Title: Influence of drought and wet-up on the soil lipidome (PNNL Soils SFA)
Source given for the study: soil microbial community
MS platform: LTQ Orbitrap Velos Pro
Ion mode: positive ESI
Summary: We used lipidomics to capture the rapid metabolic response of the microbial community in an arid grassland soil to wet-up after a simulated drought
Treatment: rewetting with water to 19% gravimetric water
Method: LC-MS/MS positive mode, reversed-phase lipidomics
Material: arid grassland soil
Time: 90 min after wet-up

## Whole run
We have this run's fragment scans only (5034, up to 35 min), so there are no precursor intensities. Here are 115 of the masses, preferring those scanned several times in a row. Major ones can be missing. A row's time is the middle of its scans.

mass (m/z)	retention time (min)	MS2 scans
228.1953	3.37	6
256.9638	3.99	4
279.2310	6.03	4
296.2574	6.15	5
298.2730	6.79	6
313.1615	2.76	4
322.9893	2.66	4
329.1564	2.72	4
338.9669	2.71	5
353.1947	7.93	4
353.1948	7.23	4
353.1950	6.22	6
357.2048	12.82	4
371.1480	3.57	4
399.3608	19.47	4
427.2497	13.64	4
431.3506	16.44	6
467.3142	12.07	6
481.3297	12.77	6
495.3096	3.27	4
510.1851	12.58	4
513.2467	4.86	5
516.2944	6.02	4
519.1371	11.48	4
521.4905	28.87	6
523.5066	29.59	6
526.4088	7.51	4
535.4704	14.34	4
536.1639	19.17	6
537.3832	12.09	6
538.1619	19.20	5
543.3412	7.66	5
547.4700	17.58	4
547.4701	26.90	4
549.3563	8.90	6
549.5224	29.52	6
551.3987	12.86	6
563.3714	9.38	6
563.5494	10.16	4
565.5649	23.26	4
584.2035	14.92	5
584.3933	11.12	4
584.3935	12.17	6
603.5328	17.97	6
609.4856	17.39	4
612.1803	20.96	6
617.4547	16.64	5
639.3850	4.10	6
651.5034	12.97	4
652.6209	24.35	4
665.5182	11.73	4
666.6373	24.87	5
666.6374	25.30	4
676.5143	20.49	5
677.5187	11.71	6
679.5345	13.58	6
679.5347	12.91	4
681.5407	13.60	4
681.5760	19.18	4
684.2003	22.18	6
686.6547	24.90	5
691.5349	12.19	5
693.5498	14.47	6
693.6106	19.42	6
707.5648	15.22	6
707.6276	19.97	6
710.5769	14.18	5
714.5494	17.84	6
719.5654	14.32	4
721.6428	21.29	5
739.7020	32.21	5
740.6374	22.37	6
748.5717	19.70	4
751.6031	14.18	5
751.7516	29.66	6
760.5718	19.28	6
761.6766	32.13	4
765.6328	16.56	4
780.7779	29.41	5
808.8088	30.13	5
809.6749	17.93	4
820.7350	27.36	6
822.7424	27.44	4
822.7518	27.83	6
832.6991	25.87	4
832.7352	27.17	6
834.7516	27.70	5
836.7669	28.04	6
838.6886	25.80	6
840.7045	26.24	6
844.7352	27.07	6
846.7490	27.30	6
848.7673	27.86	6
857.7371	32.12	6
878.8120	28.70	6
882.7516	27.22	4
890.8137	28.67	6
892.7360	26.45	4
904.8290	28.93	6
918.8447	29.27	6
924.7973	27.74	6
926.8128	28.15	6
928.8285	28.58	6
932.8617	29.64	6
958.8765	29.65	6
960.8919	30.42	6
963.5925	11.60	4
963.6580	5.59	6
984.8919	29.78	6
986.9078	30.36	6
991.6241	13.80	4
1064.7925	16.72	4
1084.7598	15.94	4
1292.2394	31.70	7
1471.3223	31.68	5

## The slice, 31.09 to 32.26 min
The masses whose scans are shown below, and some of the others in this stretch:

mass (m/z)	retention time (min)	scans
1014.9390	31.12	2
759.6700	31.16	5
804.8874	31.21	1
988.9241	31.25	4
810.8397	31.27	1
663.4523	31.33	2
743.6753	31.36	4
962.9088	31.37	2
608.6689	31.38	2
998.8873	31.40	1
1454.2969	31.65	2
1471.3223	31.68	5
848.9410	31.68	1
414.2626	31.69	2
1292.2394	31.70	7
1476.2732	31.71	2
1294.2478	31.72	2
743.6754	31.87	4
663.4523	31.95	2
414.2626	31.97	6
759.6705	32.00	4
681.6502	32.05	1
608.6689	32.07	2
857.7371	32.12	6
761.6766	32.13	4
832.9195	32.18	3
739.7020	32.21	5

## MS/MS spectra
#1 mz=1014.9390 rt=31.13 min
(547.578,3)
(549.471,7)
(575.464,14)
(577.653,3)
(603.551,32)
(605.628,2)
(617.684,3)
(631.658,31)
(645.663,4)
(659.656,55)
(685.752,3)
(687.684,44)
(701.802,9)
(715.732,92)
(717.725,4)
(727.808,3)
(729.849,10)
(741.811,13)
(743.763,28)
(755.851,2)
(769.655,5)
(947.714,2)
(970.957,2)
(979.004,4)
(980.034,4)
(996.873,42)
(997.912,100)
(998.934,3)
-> Best ion formula, uncertain: C65H124NO6+. (p = 0.88).
Annotated peaks:
- m/z 997.912 C65H121O6+
- m/z 743.763 C51H99O2+
- m/z 715.732 C49H95O2+
- m/z 603.551 C36H75O6+
- m/z 575.464 C36H63O5+

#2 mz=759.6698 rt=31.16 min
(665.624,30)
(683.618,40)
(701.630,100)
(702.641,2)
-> Formula candidates: C44H92N2O5P+, score 0.18.

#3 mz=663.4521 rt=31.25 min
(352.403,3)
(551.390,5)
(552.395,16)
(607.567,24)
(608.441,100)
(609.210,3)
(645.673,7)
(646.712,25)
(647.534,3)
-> Ion formula C42H64O4P+; adduct and structure open. This scan alone may not settle the call.

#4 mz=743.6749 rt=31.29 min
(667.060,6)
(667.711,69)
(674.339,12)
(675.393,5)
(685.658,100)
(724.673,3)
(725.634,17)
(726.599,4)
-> Best ion formula, uncertain: C49H88N2NaO+. (p = 0.50)

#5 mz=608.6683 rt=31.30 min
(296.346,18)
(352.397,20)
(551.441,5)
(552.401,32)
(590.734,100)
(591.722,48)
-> Likely inorganic or metal-containing ion. This scan alone may not settle the call. (p = 0.78)

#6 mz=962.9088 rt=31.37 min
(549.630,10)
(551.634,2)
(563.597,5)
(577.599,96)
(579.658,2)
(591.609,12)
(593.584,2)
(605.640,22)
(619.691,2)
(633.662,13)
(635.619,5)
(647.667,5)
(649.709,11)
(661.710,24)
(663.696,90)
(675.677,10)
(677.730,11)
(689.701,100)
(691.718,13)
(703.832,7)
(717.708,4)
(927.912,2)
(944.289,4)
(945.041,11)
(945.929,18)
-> Best ion formula, uncertain: C61H120NO6+. This scan alone may not settle the call. (p = 0.79).
Annotated peaks:
- m/z 663.696 C45H91O2+
- m/z 647.667 C44H87O2+
- m/z 549.630 C39H81+

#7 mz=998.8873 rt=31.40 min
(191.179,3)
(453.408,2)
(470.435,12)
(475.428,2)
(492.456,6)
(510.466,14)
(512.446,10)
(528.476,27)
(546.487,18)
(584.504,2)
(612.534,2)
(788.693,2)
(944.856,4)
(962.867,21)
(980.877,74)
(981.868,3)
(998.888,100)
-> Losses from the precursor: H2O to 980.877, 2 H2O to 962.867.

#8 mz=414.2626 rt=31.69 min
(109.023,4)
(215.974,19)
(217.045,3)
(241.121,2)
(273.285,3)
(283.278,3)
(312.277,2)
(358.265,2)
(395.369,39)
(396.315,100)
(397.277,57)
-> Ion formula C25H36NO4+; adduct and structure open. This scan alone may not settle the call. Much of the strong signal is not assigned to this ion.

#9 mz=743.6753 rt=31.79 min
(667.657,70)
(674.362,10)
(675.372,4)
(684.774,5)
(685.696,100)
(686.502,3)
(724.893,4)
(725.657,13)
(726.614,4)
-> Best ion formula, uncertain: C49H88N2NaO+. This scan alone may not settle the call.

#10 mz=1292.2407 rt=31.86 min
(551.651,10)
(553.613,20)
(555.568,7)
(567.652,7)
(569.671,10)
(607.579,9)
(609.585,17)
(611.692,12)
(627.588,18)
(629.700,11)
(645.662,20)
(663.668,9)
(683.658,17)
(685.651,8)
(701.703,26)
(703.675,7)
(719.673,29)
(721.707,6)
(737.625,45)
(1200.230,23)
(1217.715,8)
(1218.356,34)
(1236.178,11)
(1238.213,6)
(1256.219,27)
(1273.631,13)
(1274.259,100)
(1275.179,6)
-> Losses from the precursor: 2 H2O to 1256.219, C4H8 to 1236.178.

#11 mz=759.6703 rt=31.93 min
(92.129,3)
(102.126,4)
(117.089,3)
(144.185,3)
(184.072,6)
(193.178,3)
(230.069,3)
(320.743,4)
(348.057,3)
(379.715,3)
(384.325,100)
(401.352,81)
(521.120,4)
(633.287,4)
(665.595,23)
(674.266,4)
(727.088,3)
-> Formula candidates: C44H92N2O5P+, score 0.12.

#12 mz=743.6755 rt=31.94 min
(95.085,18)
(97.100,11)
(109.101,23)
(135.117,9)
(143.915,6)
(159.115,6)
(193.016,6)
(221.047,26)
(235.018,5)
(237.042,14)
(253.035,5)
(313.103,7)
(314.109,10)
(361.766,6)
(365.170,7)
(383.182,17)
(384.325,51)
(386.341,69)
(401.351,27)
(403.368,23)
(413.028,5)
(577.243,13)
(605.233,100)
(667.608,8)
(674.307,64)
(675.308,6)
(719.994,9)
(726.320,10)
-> Best ion formula, uncertain: C49H88N2NaO+. This scan alone may not settle the call.

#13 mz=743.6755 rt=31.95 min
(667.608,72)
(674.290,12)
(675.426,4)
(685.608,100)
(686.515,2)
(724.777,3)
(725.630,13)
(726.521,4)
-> Best ion formula, uncertain: C49H88N2NaO+. This scan alone may not settle the call. (p = 0.80).
Annotated peaks:
- m/z 685.608 C46H80NNaO+•

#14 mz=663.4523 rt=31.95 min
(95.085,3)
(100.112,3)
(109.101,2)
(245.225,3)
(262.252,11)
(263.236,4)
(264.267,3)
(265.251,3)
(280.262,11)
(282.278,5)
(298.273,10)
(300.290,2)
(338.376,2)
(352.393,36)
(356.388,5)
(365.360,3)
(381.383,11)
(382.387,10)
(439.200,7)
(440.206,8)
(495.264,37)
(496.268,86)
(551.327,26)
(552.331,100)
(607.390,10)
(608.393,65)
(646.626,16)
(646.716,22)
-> Ion formula C42H64O4P+; adduct and structure open. Much of the strong signal is not assigned to this ion.

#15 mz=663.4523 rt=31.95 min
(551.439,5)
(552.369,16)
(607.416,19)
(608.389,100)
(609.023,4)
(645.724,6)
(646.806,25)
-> Ion formula C42H64O4P+; adduct and structure open. This scan alone may not settle the call. Much of the strong signal is not assigned to this ion.

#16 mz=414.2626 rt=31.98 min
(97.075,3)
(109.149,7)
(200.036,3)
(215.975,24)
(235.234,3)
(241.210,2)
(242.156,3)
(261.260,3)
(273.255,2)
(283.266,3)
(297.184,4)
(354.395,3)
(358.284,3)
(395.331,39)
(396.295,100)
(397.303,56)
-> Ion formula C25H36NO4+; adduct and structure open. This scan alone may not settle the call. Much of the strong signal is not assigned to this ion.

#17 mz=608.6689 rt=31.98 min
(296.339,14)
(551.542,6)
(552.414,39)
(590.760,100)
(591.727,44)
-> Likely inorganic or metal-containing ion. This scan alone may not settle the call. (p = 0.78)

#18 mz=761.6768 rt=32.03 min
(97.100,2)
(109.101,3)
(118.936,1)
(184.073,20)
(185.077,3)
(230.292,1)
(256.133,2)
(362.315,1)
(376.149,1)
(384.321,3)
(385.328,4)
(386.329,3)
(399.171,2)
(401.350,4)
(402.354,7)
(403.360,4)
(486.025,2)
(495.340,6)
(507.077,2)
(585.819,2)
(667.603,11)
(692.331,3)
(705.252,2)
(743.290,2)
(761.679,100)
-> Fragments with one fitting formula: 109.101 C8H13+, 97.100 C7H13+.

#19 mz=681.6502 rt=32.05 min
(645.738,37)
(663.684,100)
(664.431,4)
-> Best ion formula, uncertain: C42H85N2O4+. This scan alone may not settle the call. Much of the strong signal is not assigned to this ion.

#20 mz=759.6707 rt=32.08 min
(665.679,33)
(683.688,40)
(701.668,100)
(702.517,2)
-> Formula candidates: C44H92N2O5P+, score 0.10.

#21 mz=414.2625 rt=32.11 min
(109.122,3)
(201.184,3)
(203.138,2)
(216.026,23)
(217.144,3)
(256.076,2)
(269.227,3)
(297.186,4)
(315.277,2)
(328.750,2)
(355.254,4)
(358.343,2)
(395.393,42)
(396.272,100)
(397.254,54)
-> Ion formula C25H36NO4+; adduct and structure open. This scan alone may not settle the call. Much of the strong signal is not assigned to this ion.

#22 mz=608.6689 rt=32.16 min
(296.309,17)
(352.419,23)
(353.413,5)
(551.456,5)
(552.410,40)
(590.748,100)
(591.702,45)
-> Likely inorganic or metal-containing ion. This scan alone may not settle the call. (p = 0.78)

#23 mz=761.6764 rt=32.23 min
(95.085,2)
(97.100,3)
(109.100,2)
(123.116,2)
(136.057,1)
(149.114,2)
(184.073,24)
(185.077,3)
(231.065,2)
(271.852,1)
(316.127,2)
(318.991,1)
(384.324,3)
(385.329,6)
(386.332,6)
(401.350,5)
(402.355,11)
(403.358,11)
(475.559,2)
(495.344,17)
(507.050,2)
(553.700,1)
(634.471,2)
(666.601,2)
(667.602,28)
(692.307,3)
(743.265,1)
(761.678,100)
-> Fragments with one fitting formula: 123.116 C9H15+, 97.100 C7H13+, 95.085 C7H11+.

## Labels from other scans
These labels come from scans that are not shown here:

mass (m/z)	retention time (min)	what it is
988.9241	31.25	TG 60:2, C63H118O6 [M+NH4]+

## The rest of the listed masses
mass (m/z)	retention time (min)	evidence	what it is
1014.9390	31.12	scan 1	tentatively C65H124NO6+
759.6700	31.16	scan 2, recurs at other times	unknown (perhaps background, or a peak's tail)
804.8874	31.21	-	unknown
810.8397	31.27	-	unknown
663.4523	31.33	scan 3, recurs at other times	probably C42H64O4P+ (perhaps background, or a peak's tail)
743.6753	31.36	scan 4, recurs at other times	tentatively C49H88N2NaO+ (perhaps background, or a peak's tail)
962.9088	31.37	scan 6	tentatively C61H120NO6+
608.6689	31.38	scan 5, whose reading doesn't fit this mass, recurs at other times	unknown (perhaps background, or a peak's tail)
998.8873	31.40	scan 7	unknown
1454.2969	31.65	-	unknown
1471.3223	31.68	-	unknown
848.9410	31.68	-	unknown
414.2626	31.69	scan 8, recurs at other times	probably C25H36NO4+ (the spectrum may be mixed) (perhaps background, or a peak's tail)
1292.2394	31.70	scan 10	unknown
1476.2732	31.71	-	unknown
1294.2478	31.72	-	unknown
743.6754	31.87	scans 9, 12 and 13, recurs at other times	tentatively C49H88N2NaO+ (perhaps background, or a peak's tail)
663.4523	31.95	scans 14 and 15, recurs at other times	probably C42H64O4P+ (the spectrum may be mixed) (perhaps background, or a peak's tail)
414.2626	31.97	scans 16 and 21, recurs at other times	probably C25H36NO4+ (the spectrum may be mixed) (perhaps background, or a peak's tail)
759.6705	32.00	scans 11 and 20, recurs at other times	unknown (perhaps background, or a peak's tail)
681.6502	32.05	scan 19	tentatively C42H85N2O4+ (the spectrum may be mixed)
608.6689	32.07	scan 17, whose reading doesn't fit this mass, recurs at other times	unknown (perhaps background, or a peak's tail)
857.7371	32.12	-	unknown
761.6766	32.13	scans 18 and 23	unknown
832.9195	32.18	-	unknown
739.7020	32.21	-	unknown